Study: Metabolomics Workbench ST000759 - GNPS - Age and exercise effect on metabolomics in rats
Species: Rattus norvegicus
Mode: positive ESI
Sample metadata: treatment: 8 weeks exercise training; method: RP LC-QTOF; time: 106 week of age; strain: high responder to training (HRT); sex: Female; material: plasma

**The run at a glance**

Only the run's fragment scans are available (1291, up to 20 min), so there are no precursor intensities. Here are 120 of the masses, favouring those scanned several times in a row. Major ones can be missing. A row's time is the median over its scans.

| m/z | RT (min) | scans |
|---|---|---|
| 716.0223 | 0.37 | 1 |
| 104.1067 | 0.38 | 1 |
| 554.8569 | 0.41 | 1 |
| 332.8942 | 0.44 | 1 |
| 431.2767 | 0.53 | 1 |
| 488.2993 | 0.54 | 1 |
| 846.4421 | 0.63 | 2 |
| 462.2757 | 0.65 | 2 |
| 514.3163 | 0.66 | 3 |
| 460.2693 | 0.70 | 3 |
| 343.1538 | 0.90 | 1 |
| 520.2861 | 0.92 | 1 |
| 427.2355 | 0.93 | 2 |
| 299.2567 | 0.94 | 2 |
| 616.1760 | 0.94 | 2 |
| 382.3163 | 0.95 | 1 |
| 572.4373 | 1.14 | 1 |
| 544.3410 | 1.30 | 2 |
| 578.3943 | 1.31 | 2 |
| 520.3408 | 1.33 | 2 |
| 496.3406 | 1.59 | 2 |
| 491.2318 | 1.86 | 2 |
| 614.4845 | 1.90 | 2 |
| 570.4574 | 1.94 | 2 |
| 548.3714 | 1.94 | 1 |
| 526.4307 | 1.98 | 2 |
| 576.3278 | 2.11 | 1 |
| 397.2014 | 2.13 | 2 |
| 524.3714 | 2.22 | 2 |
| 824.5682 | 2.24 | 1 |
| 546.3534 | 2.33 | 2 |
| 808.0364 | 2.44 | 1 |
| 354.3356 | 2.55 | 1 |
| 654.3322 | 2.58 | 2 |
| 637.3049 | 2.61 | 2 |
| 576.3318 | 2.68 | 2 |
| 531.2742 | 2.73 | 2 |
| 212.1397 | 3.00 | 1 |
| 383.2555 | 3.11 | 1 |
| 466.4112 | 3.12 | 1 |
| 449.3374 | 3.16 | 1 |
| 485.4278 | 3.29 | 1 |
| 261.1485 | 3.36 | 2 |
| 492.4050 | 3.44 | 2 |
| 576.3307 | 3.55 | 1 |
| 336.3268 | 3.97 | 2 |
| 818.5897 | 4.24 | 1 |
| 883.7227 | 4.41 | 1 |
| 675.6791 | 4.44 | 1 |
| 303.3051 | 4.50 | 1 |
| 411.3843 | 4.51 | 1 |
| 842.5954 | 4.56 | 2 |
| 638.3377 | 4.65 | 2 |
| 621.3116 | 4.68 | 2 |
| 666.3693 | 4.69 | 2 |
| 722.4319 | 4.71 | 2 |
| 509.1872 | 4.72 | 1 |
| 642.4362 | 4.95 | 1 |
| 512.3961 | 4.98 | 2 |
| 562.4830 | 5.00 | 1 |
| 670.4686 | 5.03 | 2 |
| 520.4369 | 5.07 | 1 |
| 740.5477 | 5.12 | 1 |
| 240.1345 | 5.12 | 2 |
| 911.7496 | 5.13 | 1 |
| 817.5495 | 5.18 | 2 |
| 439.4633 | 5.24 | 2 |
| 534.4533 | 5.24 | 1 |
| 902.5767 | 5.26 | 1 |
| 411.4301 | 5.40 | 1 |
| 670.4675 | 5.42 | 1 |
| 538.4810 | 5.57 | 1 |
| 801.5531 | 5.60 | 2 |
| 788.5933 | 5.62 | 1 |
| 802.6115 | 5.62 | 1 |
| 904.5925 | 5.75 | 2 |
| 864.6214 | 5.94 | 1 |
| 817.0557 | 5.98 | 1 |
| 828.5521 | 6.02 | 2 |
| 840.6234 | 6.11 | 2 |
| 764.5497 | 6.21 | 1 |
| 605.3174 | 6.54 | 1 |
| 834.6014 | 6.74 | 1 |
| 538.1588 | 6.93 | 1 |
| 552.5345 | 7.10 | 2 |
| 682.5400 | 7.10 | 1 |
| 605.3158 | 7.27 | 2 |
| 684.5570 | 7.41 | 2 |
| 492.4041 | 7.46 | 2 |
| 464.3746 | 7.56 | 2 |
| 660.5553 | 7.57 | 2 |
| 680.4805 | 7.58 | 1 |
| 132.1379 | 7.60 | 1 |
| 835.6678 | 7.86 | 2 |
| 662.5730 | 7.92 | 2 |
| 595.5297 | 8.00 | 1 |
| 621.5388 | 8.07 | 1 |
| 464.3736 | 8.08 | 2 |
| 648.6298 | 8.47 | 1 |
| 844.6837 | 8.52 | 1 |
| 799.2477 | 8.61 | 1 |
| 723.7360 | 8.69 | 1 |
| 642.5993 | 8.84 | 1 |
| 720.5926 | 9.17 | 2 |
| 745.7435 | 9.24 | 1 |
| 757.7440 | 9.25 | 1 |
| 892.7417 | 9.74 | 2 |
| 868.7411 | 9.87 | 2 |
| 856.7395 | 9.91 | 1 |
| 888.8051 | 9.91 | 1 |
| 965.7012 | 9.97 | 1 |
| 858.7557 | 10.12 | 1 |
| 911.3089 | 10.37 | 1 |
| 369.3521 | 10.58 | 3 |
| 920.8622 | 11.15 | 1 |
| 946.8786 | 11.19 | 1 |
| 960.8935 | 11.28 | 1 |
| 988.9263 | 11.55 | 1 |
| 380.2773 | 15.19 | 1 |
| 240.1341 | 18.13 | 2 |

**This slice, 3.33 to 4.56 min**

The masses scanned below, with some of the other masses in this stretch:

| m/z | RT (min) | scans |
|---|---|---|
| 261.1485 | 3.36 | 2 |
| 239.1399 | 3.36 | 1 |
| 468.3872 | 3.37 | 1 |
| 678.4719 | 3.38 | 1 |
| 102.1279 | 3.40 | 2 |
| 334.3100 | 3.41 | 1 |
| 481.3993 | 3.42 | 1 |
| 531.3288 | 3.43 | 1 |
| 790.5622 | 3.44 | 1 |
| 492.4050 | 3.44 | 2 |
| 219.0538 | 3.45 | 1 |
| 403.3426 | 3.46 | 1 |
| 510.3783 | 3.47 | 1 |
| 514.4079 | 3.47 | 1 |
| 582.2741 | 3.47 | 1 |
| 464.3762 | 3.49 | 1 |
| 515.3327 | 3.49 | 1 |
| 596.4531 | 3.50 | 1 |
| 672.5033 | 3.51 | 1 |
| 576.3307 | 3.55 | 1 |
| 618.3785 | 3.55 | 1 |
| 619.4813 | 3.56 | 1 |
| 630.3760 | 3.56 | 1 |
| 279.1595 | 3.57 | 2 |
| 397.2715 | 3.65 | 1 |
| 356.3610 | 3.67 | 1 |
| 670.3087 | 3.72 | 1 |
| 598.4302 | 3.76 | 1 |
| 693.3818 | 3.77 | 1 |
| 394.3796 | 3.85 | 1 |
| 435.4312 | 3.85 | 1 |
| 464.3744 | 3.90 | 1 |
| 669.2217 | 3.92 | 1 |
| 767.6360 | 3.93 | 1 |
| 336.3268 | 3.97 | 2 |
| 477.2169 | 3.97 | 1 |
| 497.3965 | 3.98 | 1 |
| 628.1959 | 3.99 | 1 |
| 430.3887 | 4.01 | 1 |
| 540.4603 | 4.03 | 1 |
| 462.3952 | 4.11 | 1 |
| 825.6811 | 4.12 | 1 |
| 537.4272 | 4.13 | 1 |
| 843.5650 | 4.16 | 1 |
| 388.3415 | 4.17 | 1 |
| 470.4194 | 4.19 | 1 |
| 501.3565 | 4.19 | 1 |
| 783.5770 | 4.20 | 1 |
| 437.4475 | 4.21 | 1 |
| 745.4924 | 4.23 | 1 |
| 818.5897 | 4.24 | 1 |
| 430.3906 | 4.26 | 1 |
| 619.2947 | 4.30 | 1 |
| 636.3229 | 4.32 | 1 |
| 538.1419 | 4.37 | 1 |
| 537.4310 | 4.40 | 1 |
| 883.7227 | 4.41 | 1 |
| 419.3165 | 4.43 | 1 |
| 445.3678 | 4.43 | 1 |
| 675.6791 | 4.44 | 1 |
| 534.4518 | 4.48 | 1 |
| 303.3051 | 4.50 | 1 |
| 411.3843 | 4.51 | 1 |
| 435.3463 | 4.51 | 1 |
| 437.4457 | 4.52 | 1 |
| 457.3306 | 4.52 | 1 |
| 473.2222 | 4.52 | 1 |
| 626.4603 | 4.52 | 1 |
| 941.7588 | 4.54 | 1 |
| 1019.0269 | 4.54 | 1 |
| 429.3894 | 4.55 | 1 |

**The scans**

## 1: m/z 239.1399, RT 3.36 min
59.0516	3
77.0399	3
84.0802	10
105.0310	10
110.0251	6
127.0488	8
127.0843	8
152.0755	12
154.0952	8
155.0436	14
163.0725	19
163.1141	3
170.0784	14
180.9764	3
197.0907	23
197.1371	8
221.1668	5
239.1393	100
Tentative composition C12H19N2O3+. This ion alone may not settle the call.

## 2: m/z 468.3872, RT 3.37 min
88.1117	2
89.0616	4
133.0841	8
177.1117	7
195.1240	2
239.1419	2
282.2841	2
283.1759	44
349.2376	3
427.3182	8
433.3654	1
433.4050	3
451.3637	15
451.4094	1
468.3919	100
Tentatively Hexaethylene glycol monododecyl ether, CCCCCCCCCCCCOCCOCCOCCOCCOCCOCCO or a related isomer (C24H50O7, [M+NH4]+).
Ranked candidates for C24H50O7 [M+NH4]+:
  Hexaethylene glycol monododecyl ether, CCCCCCCCCCCCOCCOCCOCCOCCOCCOCCO (0.27)
  CCCCCCCCCCC(C)OCCOCCOCCOCCOCCOCCO (in silico) (0.04)
  CCCCCCCC(CCCC)OCCOCCOCCOCCOCCOCCO (0.03)
  none of these (0.66)
Fragment ions:
  468.3919 precursor
  451.3637 C24H51O7+ (loss of NH3)
  283.1759 C12H27O7+ (loss of C12H27N)

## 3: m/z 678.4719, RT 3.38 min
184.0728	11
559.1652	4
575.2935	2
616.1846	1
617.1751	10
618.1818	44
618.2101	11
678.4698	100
Tentative composition C35H69NO9P+.

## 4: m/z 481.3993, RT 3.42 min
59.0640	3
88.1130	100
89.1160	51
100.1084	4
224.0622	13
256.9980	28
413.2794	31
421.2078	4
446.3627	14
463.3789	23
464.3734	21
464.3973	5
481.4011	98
Neutral losses: NH3 to 464.3734, H2O + NH3 to 446.3627. Low-mass fragments fit 88.1130 C5H14N+. No formula scored well. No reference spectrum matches.

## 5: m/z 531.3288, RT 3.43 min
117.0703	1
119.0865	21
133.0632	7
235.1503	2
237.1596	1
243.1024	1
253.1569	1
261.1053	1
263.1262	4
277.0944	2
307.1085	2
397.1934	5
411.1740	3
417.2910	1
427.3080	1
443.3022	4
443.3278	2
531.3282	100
Low-mass fragments fit 119.0865 C9H11+, 117.0703 C9H9+. No formula scored well. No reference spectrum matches.

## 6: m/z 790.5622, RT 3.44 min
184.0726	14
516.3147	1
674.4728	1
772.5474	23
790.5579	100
Tentative composition C42H81NO10P+. Class: Glycerophospholipids.
Fragment ions:
  790.5579 precursor
  772.5474 C42H79NO9P+ (loss of H2O)
  184.0726 C5H15NO4P+

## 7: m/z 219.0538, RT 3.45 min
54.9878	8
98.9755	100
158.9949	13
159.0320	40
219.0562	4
Likely metal adduct ion.

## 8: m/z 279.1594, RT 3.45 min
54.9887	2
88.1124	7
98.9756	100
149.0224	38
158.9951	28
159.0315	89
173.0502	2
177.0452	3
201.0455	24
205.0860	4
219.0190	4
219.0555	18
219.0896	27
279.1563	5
Probably not a sample metabolite as such: calcium adduct ion, CaC10H27N2O4+.

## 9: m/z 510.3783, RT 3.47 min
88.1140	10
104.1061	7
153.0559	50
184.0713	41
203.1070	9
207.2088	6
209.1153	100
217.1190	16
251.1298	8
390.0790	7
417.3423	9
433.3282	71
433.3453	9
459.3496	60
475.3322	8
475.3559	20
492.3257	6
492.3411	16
Low-mass fragments fit 104.1061 C5H14NO+. No formula scored well. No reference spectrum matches.

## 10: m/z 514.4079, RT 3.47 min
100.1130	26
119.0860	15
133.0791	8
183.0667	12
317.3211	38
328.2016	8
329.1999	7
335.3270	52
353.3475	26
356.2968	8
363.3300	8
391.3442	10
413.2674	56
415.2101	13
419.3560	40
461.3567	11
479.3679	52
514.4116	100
Low-mass fragments fit 119.0860 C9H11+, 100.1130 C6H14N+. No formula scored well. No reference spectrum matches.

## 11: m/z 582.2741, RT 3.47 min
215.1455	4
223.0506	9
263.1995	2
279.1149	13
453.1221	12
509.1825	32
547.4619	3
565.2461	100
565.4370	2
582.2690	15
Tentative composition C29H46NO7P2+.
Fragment ions:
  582.2690 precursor
  565.2461 C29H43O7P2+ (loss of NH3)
  509.1825 C25H35O7P2+ (loss of C4H11N)
  453.1221 C21H27O7P2+ (loss of C8H19N)
  279.1149 C15H20O3P+
  223.0506 C4H17O6P2+

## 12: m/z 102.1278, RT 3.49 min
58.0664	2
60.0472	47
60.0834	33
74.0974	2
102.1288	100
Tentative composition C6H16N+.

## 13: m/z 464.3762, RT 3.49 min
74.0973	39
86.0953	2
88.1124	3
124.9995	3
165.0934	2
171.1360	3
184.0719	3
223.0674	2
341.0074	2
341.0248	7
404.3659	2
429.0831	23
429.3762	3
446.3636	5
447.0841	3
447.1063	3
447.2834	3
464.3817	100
Likely siloxane background ion. A better scan would help confirm this.

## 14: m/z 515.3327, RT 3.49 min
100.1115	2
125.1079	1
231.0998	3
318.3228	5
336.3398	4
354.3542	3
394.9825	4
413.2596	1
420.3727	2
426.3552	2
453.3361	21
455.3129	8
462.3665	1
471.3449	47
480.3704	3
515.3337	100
Tentative composition C29H48NaO6+.
Fragment ions:
  515.3337 precursor
  471.3449 C28H48NaO4+ (loss of CO2)
  455.3129 C27H44NaO4+ (loss of C2H4O2)
  453.3361 C28H46NaO3+ (loss of CH2O3)
  231.0998 C12H16NaO3+

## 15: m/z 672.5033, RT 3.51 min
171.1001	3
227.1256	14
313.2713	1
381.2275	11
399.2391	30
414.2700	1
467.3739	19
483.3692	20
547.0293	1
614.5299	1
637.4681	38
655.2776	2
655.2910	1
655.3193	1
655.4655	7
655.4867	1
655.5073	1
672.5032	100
Tentative composition C37H70NO9+.
Fragment ions:
  672.5032 precursor
  637.4681 C37H65O8+ (loss of H2O + NH3)
  483.3692 C28H51O6+ (loss of C9H19NO3)
  467.3739 C28H51O5+
  399.2391 C21H35O7+

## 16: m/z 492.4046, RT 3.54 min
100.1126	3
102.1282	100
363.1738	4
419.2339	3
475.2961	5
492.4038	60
Low-mass fragments fit 102.1282 C6H16N+. Formula candidates: C30H54NO4+, score 0.59. If right, neutral C30H53NO4, [M+H]+. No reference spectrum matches.

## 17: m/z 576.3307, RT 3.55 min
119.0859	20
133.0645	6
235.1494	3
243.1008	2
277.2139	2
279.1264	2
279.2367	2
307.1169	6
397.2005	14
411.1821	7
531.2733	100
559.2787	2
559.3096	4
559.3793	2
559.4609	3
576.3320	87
Neutral losses: C2H7N to 531.2733. Low-mass fragments fit 119.0859 C9H11+. Formula candidates: C35H46NO6+, score 0.12. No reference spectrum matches.

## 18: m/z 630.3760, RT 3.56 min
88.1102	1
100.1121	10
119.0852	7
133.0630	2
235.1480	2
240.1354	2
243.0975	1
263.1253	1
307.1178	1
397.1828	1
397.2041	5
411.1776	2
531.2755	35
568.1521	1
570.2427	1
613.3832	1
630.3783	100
Low-mass fragments fit 119.0852 C9H11+, 100.1121 C6H14N+. No formula scored well. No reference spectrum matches.

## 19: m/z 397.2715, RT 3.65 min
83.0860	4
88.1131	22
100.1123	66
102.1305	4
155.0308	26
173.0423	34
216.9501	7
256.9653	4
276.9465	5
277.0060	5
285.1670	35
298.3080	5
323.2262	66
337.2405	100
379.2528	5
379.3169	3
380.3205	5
Low-mass fragments fit 100.1123 C6H14N+, 88.1131 C5H14N+. No formula scored well. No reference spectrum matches.

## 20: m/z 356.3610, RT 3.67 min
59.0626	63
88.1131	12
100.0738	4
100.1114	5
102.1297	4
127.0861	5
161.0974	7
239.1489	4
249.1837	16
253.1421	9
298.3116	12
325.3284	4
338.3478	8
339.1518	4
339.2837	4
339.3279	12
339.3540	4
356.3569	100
Low-mass fragments fit 100.1114 C6H14N+, 88.1131 C5H14N+. No formula scored well. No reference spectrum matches.

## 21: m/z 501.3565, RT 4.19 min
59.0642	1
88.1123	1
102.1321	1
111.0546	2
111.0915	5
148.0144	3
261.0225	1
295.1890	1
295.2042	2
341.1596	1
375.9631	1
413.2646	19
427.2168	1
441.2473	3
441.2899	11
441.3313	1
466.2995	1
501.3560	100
Low-mass fragments fit 111.0915 C6H11N2+, 88.1123 C5H14N+. No formula scored well. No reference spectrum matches.

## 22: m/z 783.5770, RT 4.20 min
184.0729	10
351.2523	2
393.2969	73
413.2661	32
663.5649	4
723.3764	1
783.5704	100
Ion C46H80NaO8+, likely [M+Na]+ of C46H80O8; structure open.
Fragment ions:
  783.5704 precursor
  663.5649 C43H76NaO3+ (loss of C3H4O5)
  413.2661 C24H38NaO4+
  393.2969 C22H42NaO4+

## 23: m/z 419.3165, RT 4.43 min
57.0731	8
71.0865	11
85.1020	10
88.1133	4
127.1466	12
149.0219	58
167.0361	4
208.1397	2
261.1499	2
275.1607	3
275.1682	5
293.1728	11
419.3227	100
Low-mass fragments fit 85.1020 C6H13+, 71.0865 C5H11+. No formula scored well. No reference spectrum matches.

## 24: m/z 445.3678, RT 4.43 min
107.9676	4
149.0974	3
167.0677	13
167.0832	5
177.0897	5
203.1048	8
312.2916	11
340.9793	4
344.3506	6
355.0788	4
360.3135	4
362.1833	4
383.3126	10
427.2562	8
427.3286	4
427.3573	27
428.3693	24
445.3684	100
Tentative composition C29H49O3+. This spectrum alone may not be enough to confirm it.

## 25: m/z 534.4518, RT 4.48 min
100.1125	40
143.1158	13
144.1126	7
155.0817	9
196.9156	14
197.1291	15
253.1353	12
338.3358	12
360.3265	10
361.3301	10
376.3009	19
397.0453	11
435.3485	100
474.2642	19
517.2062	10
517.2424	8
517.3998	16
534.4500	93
Low-mass fragments fit 144.1126 C6H14N3O+, 100.1125 C6H14N+. No formula scored well. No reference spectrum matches.

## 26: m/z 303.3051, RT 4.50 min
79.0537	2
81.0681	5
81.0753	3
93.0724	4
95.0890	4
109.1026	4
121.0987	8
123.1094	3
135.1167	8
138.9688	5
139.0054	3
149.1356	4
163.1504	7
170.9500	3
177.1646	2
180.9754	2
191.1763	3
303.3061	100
Tentative composition C22H39+.

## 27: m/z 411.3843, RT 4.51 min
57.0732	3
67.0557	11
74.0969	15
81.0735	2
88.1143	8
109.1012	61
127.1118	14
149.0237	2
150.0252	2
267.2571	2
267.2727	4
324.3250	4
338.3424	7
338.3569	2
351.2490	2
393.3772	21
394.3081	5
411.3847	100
Low-mass fragments fit 109.1012 C8H13+, 74.0969 C4H12N+. No formula scored well. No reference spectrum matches.

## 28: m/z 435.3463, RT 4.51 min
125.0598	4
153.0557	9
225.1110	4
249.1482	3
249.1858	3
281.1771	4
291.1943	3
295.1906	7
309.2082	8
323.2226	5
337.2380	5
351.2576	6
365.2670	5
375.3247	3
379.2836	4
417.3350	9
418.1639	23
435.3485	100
Ion C27H47O4+, likely [M+H]+ of C27H46O4; structure open.
Fragment ions:
  435.3485 precursor
  417.3350 C27H45O3+ (loss of H2O)
  379.2836 C23H39O4+ (loss of C4H8)
  375.3247 C25H43O2+ (loss of C2H4O2)
  365.2670 C22H37O4+ (loss of C5H10)
  337.2380 C20H33O4+ (loss of C7H14)
  323.2226 C19H31O4+ (loss of C8H16)
  309.2082 C18H29O4+ (loss of C9H18)
  295.1906 C17H27O4+ (loss of C10H20)
  291.1943 C18H27O3+ (loss of C9H20O)
  249.1858 C16H25O2+ (loss of C11H22O2)
  249.1482 C15H21O3+ (loss of C12H26O)
  225.1110 C12H17O4+
  153.0557 C8H9O3+
  125.0598 C7H9O2+

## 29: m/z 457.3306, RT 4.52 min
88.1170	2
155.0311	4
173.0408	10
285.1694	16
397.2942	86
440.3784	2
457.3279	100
Elutes with scan 28, and the two masses fit one molecule, C27H46O4, as [M+H]+ there and [M+Na]+ here. That would make the ion C27H46NaO4+.

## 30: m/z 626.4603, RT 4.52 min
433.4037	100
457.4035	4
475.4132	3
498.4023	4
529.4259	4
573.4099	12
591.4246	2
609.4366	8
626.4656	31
Ion C35H64NO8+, likely [M+NH4]+ of C35H60O8; structure open.
Ranked candidates for C35H60O8 [M+NH4]+:
  CCCCCCCCCCCCCCCCCCCCCCCc1cc(O)cc(OC2OC(C(=O)O)C(O)C(O)C2O)c1 (in silico) (0.14)
  CCCCCCCCCCCCCCCCCCCCCc1cc(OC)c(C)c(OC2OC(C(=O)O)C(O)C(O)C2O)c1 (in silico) (0.03)
  none of these (0.83)
Fragment ions:
  626.4656 precursor
  609.4366 C35H61O8+ (loss of NH3)
  529.4259 C34H57O4+
  433.4037 C29H53O2+ (loss of C6H11NO6)

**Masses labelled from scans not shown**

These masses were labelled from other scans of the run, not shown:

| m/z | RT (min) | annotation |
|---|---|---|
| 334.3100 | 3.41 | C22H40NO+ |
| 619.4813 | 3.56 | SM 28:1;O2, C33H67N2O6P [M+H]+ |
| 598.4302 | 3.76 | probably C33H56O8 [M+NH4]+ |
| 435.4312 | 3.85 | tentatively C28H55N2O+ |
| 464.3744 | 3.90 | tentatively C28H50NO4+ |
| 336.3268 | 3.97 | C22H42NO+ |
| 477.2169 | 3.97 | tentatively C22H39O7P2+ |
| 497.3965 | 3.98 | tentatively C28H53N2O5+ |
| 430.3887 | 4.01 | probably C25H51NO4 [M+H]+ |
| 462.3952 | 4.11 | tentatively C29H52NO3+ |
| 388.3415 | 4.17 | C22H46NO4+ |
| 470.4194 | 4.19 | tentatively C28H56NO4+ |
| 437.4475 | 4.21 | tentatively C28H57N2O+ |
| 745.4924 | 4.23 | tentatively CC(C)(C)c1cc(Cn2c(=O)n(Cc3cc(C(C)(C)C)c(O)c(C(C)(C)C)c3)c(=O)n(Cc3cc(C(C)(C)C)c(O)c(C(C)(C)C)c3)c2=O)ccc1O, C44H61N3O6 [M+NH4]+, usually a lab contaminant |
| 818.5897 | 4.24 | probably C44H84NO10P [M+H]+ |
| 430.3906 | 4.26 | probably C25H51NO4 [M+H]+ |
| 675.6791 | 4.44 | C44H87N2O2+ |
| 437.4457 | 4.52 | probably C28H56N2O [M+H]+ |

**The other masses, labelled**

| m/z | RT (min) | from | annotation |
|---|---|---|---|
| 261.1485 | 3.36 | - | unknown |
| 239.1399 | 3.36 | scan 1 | tentatively C12H19N2O3+ |
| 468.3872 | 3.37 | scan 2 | tentatively Hexaethylene glycol monododecyl ether or an isomer, C24H50O7 [M+NH4]+, usually a lab contaminant |
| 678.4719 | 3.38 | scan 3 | tentatively C35H69NO9P+ |
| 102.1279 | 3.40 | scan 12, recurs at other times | tentatively C6H16N+ (perhaps background, or a peak's tail) |
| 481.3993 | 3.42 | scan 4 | unknown |
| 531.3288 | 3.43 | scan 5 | unknown |
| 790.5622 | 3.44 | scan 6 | tentatively C42H81NO10P+ |
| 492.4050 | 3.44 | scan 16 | unknown |
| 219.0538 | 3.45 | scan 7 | probably a metal adduct ion |
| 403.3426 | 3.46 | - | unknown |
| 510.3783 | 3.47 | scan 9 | unknown |
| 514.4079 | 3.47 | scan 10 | unknown |
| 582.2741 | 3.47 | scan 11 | tentatively C29H46NO7P2+ |
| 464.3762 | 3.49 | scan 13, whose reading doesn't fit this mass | unknown |
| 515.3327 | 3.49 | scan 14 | tentatively C29H48NaO6+ |
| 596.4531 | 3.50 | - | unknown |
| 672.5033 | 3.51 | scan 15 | tentatively C37H70NO9+ |
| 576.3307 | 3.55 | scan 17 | unknown |
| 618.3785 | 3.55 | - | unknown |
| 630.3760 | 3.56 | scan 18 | unknown |
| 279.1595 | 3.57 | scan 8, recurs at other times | probably a calcium adduct ion (perhaps background, or a peak's tail) |
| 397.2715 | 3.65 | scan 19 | unknown |
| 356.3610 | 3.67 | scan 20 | unknown |
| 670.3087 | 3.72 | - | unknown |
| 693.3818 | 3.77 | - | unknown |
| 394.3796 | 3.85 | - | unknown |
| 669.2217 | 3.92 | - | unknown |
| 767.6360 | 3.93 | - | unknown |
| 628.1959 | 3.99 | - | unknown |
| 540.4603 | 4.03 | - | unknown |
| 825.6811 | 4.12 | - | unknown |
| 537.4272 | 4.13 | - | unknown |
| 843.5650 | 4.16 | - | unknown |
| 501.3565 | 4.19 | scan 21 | unknown |
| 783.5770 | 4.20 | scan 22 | probably C46H80O8 [M+Na]+ |
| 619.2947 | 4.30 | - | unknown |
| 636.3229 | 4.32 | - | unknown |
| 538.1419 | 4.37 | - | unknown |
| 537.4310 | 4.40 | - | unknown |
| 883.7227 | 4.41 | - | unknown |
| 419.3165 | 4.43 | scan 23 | unknown |
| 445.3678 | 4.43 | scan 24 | tentatively C29H49O3+ |
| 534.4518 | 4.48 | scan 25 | unknown |
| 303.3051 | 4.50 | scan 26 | tentatively C22H39+ |
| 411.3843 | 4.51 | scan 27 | unknown |
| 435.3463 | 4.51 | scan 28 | probably C27H46O4 [M+H]+ |
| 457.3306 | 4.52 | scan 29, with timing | probably [M+Na]+ of the molecule that gives 435.3463 (C27H46O4) |
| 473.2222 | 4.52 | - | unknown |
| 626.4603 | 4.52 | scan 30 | probably C35H60O8 [M+NH4]+ |
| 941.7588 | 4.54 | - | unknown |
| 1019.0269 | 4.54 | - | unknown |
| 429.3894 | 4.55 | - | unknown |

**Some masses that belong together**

- At 4.51 min, 2 masses probably come from one molecule, C27H46O4: 435.3463 [M+H]+ and 457.3306 [M+Na]+.